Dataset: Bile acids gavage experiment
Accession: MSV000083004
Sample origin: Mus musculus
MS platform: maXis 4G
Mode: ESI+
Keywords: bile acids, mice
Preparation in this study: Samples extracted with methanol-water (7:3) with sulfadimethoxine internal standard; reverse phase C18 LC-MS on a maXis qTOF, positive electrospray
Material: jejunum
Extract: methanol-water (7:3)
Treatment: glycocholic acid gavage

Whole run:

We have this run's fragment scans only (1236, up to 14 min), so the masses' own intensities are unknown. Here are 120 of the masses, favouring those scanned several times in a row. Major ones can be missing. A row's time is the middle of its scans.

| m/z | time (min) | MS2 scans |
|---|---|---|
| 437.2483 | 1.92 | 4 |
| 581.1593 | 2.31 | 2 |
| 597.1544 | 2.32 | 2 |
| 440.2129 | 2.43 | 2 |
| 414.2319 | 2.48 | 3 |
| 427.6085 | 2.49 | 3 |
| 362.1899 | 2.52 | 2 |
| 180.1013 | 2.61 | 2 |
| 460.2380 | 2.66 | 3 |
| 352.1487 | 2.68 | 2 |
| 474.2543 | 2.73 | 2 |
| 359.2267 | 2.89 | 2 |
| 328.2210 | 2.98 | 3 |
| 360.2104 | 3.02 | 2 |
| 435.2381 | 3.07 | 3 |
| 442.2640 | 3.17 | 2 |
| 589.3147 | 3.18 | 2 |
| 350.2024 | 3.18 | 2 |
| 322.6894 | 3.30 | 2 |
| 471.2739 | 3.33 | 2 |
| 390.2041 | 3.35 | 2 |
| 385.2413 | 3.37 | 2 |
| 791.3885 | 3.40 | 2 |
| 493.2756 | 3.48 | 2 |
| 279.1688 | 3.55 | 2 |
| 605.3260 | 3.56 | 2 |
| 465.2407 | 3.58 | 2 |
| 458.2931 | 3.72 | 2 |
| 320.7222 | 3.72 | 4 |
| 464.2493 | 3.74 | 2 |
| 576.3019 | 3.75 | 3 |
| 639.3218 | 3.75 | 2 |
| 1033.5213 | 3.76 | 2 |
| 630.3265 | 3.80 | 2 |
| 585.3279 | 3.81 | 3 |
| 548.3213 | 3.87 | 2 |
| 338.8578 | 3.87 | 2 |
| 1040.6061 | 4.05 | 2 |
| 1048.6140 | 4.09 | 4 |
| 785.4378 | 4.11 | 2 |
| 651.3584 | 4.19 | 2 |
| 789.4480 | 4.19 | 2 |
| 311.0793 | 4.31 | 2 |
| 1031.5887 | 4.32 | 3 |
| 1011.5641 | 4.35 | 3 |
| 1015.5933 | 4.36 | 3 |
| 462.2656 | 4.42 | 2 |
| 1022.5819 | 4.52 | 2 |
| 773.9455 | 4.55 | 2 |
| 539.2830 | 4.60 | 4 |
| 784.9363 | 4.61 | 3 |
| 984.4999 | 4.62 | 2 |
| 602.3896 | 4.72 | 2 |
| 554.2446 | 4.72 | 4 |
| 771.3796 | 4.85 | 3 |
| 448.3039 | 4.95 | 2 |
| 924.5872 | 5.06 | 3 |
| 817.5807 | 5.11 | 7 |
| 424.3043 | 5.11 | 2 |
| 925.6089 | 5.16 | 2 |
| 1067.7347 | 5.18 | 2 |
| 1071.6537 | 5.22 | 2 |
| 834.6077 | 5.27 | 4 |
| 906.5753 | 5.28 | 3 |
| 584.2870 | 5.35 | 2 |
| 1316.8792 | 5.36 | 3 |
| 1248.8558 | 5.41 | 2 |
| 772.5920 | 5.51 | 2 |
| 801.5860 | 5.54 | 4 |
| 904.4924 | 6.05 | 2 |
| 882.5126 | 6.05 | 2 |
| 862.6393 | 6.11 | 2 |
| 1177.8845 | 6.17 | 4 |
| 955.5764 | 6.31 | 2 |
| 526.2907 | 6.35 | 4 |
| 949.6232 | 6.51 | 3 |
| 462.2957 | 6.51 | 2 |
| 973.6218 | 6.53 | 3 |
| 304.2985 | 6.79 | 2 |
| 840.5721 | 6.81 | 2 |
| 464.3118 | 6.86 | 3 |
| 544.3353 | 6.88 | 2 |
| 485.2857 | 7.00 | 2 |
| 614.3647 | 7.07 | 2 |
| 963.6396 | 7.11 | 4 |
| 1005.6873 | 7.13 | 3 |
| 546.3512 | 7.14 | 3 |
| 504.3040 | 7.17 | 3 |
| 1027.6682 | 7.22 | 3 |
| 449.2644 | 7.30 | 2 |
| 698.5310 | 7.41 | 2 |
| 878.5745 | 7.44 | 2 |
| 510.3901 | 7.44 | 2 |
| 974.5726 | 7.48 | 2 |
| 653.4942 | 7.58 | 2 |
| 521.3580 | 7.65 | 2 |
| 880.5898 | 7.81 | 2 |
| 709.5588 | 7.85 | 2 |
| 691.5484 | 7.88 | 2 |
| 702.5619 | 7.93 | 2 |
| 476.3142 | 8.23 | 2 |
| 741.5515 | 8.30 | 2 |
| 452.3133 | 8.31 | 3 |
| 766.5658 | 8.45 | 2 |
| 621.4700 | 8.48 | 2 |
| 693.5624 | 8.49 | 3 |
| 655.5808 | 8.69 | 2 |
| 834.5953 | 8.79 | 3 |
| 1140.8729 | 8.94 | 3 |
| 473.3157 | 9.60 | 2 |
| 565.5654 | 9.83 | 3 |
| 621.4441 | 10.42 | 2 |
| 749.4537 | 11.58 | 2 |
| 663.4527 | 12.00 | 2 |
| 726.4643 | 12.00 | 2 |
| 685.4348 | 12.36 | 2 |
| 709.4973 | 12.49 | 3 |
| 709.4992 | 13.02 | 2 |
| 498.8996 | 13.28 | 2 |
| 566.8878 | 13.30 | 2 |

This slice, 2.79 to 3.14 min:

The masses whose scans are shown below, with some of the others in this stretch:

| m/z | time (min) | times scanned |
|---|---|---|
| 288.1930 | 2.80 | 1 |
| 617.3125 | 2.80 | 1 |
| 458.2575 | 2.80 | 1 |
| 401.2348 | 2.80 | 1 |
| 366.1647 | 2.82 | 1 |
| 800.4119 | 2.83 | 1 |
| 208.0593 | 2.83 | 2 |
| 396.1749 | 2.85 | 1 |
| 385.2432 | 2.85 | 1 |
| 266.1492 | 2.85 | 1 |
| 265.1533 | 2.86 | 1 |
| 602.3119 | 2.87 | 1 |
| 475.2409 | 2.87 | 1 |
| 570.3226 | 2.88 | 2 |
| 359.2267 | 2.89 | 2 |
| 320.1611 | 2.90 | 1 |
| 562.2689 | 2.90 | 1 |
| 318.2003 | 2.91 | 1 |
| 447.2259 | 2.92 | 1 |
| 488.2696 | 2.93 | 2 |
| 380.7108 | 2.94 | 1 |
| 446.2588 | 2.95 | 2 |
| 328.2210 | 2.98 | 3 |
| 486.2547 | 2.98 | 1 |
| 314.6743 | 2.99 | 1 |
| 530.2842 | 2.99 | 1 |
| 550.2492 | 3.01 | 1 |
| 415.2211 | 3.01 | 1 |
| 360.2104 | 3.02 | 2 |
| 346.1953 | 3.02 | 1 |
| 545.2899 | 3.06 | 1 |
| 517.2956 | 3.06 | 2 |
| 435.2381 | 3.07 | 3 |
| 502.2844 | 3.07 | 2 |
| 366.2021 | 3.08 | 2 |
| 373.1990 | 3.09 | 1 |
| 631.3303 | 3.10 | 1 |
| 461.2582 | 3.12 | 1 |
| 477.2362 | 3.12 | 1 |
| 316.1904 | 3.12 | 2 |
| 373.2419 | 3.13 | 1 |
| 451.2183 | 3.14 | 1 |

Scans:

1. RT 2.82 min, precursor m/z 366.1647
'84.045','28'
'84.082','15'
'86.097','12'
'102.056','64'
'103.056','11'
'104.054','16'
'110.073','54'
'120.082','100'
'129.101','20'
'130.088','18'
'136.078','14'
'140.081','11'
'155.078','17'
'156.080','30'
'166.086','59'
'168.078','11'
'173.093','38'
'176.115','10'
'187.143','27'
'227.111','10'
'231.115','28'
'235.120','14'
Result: Ion formula C17H24N3O6+; adduct and structure open.

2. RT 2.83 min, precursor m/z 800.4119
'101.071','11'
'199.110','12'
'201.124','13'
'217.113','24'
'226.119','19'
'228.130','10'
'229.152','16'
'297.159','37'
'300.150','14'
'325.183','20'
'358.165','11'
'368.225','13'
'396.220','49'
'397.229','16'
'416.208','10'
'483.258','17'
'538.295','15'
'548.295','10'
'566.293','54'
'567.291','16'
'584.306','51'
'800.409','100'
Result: Small ions: 101.071 C4H9N2O+.

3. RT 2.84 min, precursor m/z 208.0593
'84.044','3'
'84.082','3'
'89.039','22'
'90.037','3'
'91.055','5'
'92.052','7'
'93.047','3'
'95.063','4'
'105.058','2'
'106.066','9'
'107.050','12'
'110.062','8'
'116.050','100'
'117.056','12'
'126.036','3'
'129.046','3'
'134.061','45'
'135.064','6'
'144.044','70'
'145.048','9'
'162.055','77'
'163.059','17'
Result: Likely formula C10H9NO4 ([M+H]+, ion C10H10NO4+).
Assigned peaks: 162.055 C9H8NO2+ loss of CH2O2; 144.044 C9H6NO+ loss of CH2O2 + H2O; 134.061 C8H8NO+ loss of C2H2O3; 116.050 C8H6N+ loss of C2H4O4; 107.050 C7H7O+ loss of C3H3NO3; 106.066 C7H8N+ loss of C3H2O4; 91.055 C7H7+ loss of C3H3NO4; 89.039 C7H5+ loss of C3H5NO4
Candidates for C10H9NO4 [M+H]+, with the chance of each: 2-(7-hydroxy-2-oxo-1,3-dihydroindol-3-yl)acetic acid, O=C(O)CC1C(=O)Nc2c(O)cccc21: 14%; 2-(6-hydroxy-2-oxo-1,3-dihydroindol-3-yl)acetic acid, O=C(O)CC1C(=O)Nc2cc(O)ccc21: 5%; 2-(5-hydroxy-2-oxo-1,3-dihydroindol-3-yl)acetic acid, O=C(O)CC1C(=O)Nc2ccc(O)cc21 (in silico): 3%; other: 78%

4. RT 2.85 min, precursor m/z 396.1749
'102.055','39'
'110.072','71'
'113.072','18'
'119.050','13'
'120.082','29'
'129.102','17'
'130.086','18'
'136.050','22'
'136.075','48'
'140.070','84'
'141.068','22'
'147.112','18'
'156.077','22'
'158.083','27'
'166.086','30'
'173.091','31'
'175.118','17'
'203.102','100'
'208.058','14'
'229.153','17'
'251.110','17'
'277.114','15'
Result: Tentative composition C18H26N3O7+.
Assigned peaks: 166.086 C9H12NO2+; 158.083 C10H10N2+•; 156.077 C6H10N3O2+; 140.070 C7H10NO2+; 136.075 C8H10NO+; 136.050 C6H6N3O+; 130.086 C6H12NO2+; 129.102 C6H13N2O+; 113.072 C5H9N2O+; 110.072 C5H8N3+; 102.055 C4H8NO2+
Candidates for C18H25N3O7 [M+H]+, with the chance of each: Thr-Glu-Phe, CC(O)C(N)C(=O)NC(CCC(=O)O)C(=O)NC(Cc1ccccc1)C(=O)O: 15%; Glu-Thr-Phe, CC(O)C(NC(=O)C(N)CCC(=O)O)C(=O)NC(Cc1ccccc1)C(=O)O: 4%; other: 81%

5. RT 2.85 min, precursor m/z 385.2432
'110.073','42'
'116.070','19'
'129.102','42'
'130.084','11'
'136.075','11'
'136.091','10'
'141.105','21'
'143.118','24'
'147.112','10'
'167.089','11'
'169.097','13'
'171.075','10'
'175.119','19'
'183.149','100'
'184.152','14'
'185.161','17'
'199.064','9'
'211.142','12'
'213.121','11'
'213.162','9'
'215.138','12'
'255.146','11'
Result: Tentative composition C18H33N4O5+. The call may need more than this one scan.
Assigned peaks: 215.138 C10H19N2O3+ loss of C8H14N2O2; 213.121 C5H17N4O5+ loss of C13H16; 183.149 C10H19N2O+; 175.119 C6H15N4O2+; 169.097 C8H13N2O2+; 147.112 C6H15N2O2+; 143.118 C7H15N2O+; 136.075 C8H10NO+; 129.102 C6H13N2O+; 116.070 C5H10NO2+

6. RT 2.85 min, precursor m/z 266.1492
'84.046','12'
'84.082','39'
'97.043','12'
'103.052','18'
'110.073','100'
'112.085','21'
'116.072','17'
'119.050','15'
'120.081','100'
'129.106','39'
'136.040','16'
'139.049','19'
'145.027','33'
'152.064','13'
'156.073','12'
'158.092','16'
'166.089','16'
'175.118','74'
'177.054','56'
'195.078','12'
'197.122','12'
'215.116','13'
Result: Small ions: 158.092 C6H12N3O2+, 120.081 C8H10N+. Possible markers: 120.081 (phenylalanine immonium).

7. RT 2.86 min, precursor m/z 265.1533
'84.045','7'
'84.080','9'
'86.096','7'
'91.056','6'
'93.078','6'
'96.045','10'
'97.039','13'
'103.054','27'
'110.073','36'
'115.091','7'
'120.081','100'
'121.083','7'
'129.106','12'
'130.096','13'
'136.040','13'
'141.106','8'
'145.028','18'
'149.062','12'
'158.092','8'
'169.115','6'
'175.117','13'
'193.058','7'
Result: Likely formula C14H20N2O3 ([M+H]+, ion C14H21N2O3+).
Assigned peaks: 145.028 C9H5O2+; 136.040 C7H6NO2+ loss of C7H15NO; 120.081 C8H10N+ loss of C6H11NO3; 103.054 C8H7+ loss of C6H14N2O3; 97.039 C4H5N2O+ loss of C10H16O2; 96.045 C5H6NO+ loss of C9H15NO2; 86.096 C5H12N+ loss of C9H9NO3; 84.080 C5H10N+ loss of C9H11NO3; 84.045 C4H6NO+ loss of C10H15NO2

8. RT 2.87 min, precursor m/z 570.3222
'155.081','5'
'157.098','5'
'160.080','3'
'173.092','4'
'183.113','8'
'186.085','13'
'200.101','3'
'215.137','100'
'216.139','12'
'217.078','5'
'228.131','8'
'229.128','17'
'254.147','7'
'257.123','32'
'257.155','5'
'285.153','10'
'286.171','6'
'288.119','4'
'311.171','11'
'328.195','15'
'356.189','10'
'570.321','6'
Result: Likely formula C25H43N7O8 ([M+H]+, ion C25H44N7O8+).
Assigned peaks: 570.321 precursor; 356.189 C10H26N7O7+; 288.119 C11H18N3O6+; 286.171 C8H24N5O6+; 257.123 C9H21O8+; 229.128 C7H15N7O2+•; 228.131 C5H18N5O5+; 183.113 C9H15N2O2+; 173.092 C7H13N2O3+; 157.098 C7H13N2O2+; 155.081 C7H11N2O2+

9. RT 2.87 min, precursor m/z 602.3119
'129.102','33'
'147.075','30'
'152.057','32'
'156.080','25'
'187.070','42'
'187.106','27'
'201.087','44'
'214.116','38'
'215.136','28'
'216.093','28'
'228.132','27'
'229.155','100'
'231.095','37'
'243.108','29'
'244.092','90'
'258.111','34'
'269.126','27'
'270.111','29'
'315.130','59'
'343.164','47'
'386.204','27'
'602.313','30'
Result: Likely formula C25H43N7O10 ([M+H]+, ion C25H44N7O10+). A better scan would help confirm this.
Assigned peaks: 602.313 precursor; 343.164 C16H25NO7+•; 270.111 C12H12N7O+; 269.126 C11H17N4O4+; 258.111 C11H12N7O+; 231.095 C7H13N5O4+•; 229.155 C11H21N2O3+; 228.132 C8H16N6O2+•; 187.070 C5H9N5O3+•; 152.057 C5H6N5O+; 129.102 C6H13N2O+

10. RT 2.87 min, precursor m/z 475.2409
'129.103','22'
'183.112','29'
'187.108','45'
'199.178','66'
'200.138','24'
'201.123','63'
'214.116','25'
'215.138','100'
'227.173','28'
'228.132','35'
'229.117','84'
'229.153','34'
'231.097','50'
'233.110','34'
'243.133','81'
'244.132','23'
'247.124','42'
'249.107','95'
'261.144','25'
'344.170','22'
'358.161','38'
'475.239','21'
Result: Small ions: 129.103 C6H13N2O+.

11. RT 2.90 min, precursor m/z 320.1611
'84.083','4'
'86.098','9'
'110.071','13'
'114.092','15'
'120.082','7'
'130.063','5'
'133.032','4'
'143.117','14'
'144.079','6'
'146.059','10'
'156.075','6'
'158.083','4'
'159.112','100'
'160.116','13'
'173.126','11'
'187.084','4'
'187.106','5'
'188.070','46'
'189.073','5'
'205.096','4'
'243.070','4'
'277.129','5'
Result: Small ions: 120.082 C8H10N+, 114.092 C6H12NO+.

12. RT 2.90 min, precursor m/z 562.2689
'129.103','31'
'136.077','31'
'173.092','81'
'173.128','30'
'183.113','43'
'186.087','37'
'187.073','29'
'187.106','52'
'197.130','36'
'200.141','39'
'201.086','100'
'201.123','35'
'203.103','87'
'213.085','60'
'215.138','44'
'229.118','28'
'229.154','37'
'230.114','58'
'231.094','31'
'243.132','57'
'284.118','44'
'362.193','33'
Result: Small ions: 173.092 C7H13N2O3+, 129.103 C6H13N2O+.

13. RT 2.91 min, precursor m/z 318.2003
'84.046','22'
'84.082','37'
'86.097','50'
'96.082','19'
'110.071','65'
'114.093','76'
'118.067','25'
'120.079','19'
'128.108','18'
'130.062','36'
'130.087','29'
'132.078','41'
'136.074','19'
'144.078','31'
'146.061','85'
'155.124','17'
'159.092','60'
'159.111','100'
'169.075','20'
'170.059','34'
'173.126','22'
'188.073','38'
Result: Likely formula C14H27N3O5 ([M+H]+, ion C14H28N3O5+). A better scan would help confirm this.
Assigned peaks: 170.059 C11H8NO+; 159.092 C10H11N2+; 146.061 C9H8NO+; 130.087 C6H12NO2+ loss of C8H16N2O3; 130.062 C4H8N3O2+ loss of C10H20O3; 128.108 C7H14NO+ loss of C7H14N2O4; 110.071 C5H8N3+; 86.097 C5H12N+; 84.082 C5H10N+

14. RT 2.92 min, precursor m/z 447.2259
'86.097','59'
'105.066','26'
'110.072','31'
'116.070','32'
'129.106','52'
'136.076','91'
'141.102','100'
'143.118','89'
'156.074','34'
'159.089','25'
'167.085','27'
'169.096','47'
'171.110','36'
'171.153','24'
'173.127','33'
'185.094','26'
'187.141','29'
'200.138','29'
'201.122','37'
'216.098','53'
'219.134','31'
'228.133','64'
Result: Small ions: 141.102 C7H13N2O+, 116.070 C5H10NO2+, 105.066 C3H9N2O2+, 86.097 C5H12N+. Possible markers: 86.097 (leucine or isoleucine immonium).

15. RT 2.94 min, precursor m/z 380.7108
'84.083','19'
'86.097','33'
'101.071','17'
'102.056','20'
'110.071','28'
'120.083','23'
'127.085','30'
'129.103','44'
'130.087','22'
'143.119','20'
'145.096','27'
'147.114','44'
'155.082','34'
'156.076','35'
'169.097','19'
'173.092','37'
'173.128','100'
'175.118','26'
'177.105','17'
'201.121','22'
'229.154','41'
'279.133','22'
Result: Small ions: 173.092 C7H13N2O3+, 156.076 C6H10N3O2+, 145.096 C6H13N2O2+, 143.119 C7H15N2O+, 130.087 C6H12NO2+, 129.103 C6H13N2O+, 110.071 C5H8N3+, 101.071 C4H9N2O+, 86.097 C5H12N+. Possible markers: 110.071 (histidine immonium), 86.097 (leucine or isoleucine immonium).

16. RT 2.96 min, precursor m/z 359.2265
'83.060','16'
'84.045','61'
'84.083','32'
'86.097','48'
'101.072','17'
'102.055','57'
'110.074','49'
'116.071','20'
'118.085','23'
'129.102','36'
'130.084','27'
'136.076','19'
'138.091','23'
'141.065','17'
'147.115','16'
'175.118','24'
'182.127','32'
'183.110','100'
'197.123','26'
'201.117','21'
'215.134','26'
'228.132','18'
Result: Tentative composition C16H31N4O5+. A better scan would help confirm this.
Assigned peaks: 183.110 C4H15N4O4+ loss of C12H16O; 141.065 C6H9N2O2+; 138.091 C8H12NO+; 136.076 C8H10NO+; 129.102 C6H13N2O+; 118.085 C5H12NO2+; 116.071 C5H10NO2+; 102.055 C4H8NO2+; 101.072 C4H9N2O+; 86.097 C5H12N+; 84.045 C4H6NO+; 83.060 C4H7N2+
Candidates for C16H30N4O5 [M+H]+, with the chance of each: Gln-Val-Leu, CC(C)CC(NC(=O)C(NC(=O)C(N)CCC(N)=O)C(C)C)C(=O)O: 18%; Gln-Val-Ile, CCC(C)C(NC(=O)C(NC(=O)C(N)CCC(N)=O)C(C)C)C(=O)O: 5%; other: 77%

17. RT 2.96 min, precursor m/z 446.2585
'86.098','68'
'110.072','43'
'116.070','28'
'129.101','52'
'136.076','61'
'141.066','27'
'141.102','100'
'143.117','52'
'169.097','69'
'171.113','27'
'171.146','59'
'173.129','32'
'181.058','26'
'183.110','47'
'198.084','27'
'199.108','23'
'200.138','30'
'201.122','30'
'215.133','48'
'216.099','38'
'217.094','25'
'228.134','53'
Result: Small ions: 141.066 C6H9N2O2+, 136.076 C8H10NO+, 116.070 C5H10NO2+. Possible markers: 136.076 (tyrosine immonium).

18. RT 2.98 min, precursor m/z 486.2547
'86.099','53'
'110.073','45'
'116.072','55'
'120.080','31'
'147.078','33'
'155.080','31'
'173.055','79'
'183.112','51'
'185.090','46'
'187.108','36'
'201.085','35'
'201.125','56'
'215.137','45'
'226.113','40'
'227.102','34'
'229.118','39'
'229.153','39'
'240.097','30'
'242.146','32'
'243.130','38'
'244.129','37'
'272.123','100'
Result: Small ions: 173.055 C6H9N2O4+, 120.080 C8H10N+. Possible markers: 120.080 (phenylalanine immonium).

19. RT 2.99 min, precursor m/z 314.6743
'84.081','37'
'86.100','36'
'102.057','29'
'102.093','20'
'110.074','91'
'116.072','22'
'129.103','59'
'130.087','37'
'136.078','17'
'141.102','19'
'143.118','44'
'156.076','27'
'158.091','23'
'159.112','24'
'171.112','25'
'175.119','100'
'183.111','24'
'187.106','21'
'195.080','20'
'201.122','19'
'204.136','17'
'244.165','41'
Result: Small ions: 84.081 C5H10N+. Possible markers: 84.081 (lysine or pipecolate immonium).

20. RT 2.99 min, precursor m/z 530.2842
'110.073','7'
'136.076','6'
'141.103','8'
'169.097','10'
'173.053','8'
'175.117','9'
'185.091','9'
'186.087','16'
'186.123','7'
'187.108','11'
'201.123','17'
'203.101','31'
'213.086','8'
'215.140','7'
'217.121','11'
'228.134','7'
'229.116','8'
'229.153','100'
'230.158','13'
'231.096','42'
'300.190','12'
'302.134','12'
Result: Small ions: 141.103 C7H13N2O+, 136.076 C8H10NO+.

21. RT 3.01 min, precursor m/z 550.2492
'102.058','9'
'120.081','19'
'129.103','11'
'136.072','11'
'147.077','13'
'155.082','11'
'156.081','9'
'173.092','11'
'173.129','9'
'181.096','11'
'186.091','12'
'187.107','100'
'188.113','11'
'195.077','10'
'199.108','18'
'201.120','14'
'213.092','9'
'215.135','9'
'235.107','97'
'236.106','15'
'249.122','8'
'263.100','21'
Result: Likely formula C25H35N5O9 ([M+H]+, ion C25H36N5O9+). Likely class: Polypeptides. A better scan would help confirm this.
Assigned peaks: 236.106 C16H14NO+; 235.107 C12H15N2O3+; 213.092 C14H13O2+; 199.108 C9H15N2O3+; 195.077 C9H11N2O3+; 188.113 C6H14N5O2+; 187.107 C8H15N2O3+; 186.091 C12H12NO+; 173.129 C8H17N2O2+; 173.092 C7H13N2O3+; 156.081 C11H10N+; 155.082 C7H11N2O2+; 147.077 C5H11N2O3+; 136.072 C3H10N3O3+; 129.103 C6H13N2O+; 120.081 C8H10N+
Candidates for C25H35N5O9 [M+H]+, with the chance of each: CC(NC(=O)C1CCCN1C(=O)C(NC(=O)C(Cc1ccccc1)NC(=O)C(N)CC(=O)O)C(C)O)C(=O)O (in silico): 17%; other: 83%

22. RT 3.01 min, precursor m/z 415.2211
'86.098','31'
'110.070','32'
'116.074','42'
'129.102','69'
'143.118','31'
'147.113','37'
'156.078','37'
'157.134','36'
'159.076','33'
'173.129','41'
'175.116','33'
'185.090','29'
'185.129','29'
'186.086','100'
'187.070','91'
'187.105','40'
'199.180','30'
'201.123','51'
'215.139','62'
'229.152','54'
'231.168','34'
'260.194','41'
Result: Small ions: 159.076 C6H11N2O3+, 157.134 C8H17N2O+.

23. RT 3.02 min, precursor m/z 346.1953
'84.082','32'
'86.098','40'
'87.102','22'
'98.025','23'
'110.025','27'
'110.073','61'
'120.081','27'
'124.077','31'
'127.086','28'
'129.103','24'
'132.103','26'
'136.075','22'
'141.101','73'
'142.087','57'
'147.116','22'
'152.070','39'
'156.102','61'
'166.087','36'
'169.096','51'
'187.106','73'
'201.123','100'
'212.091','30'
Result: Ion formula C15H28N3O6+; adduct and structure open.
Assigned peaks: 201.123 C9H17N2O3+ loss of C6H11NO3; 166.087 C9H12NO2+ loss of C6H16N2O4; 156.102 C8H14NO2+ loss of C7H14N2O4; 152.070 C8H10NO2+ loss of C7H18N2O4; 147.116 C11H15+ loss of C4H13N3O6; 142.087 C7H12NO2+; 136.075 C8H10NO+; 132.103 C6H14NO2+; 129.103 C6H13N2O+; 127.086 C6H11N2O+; 120.081 C8H10N+; 98.025 C4H4NO2+; 84.082 C5H10N+
Candidates for C15H27N3O6 [M+H]+, with the chance of each: Leu-Asp-Val, CC(C)CC(N)C(=O)NC(CC(=O)O)C(=O)NC(C(=O)O)C(C)C: 15%; Asp-Leu-Val, CC(C)CC(NC(=O)C(N)CC(=O)O)C(=O)NC(C(=O)O)C(C)C: 10%; Asp-Ile-Val, CCC(C)C(NC(=O)C(N)CC(=O)O)C(=O)NC(C(=O)O)C(C)C: 9%; Asp-Val-Leu, CC(C)CC(NC(=O)C(NC(=O)C(N)CC(=O)O)C(C)C)C(=O)O: 8%; other: 58%

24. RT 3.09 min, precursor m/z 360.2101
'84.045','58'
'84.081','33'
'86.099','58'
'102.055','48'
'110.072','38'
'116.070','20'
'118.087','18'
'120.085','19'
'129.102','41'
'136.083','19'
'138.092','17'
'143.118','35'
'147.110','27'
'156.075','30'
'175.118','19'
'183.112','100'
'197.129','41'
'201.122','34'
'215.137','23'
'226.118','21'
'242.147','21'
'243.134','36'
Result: Likely formula C16H29N3O6 ([M+H]+, ion C16H30N3O6+). A better scan would help confirm this.
Assigned peaks: 243.134 C11H19N2O4+ loss of C5H11NO2; 226.118 C10H16N3O3+ loss of C6H14O3; 201.122 C9H17N2O3+ loss of C7H13NO3; 197.129 C10H17N2O2+ loss of C6H13NO4; 183.112 C9H15N2O2+ loss of C7H15NO4; 143.118 C7H15N2O+; 138.092 C8H12NO+; 129.102 C6H13N2O+; 118.087 C5H12NO2+; 116.070 C5H10NO2+; 110.072 C5H8N3+; 102.055 C4H8NO2+; 84.081 C5H10N+; 84.045 C4H6NO+

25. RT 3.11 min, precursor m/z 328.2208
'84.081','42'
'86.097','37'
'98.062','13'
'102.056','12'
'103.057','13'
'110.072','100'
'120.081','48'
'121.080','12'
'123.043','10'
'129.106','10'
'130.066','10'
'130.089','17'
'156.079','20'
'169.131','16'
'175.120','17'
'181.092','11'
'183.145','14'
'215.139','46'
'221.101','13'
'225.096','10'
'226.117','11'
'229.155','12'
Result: Tentative composition C16H30N3O4+. A better scan would help confirm this.
Assigned peaks: 229.155 C11H21N2O3+ loss of C5H9NO; 226.117 C10H16N3O3+ loss of C6H14O; 215.139 C10H19N2O3+ loss of C6H11NO; 130.066 C9H8N+; 123.043 C7H7O2+; 120.081 C8H10N+; 110.072 C5H8N3+; 86.097 C5H12N+; 84.081 C5H10N+

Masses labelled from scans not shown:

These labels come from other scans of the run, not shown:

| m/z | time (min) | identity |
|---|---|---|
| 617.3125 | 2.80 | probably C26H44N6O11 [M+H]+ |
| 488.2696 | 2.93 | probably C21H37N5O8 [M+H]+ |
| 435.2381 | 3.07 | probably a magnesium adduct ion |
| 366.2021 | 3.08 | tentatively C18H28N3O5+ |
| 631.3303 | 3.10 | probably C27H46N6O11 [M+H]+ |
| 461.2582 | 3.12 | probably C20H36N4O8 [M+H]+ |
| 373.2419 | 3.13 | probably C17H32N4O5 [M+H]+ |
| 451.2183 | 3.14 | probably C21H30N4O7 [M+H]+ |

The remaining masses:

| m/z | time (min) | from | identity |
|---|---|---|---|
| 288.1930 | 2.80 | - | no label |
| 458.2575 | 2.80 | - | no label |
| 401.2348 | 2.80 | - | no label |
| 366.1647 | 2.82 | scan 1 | probably C17H24N3O6+ |
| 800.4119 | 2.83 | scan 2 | no label |
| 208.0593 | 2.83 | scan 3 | probably C10H9NO4 [M+H]+ |
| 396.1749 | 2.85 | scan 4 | tentatively C18H26N3O7+ |
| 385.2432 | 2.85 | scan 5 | tentatively C18H33N4O5+ |
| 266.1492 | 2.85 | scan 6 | no label |
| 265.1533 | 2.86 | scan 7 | probably C14H20N2O3 [M+H]+ |
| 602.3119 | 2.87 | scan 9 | probably C25H43N7O10 [M+H]+ |
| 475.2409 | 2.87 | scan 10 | no label |
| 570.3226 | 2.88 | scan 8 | probably C25H43N7O8 [M+H]+ |
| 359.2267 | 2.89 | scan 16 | tentatively C16H31N4O5+ |
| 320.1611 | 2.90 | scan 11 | no label |
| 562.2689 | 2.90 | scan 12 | no label |
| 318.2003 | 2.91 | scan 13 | probably C14H27N3O5 [M+H]+ |
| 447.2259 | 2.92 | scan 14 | no label |
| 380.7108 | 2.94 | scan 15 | no label |
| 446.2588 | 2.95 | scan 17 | no label |
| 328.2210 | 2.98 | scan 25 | tentatively C16H30N3O4+ |
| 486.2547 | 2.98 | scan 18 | no label |
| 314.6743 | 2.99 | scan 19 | no label |
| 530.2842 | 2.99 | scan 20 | no label |
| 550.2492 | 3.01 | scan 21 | probably C25H35N5O9 [M+H]+ |
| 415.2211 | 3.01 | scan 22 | no label |
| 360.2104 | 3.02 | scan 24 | probably C16H29N3O6 [M+H]+ |
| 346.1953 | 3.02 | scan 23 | C15H28N3O6+ |
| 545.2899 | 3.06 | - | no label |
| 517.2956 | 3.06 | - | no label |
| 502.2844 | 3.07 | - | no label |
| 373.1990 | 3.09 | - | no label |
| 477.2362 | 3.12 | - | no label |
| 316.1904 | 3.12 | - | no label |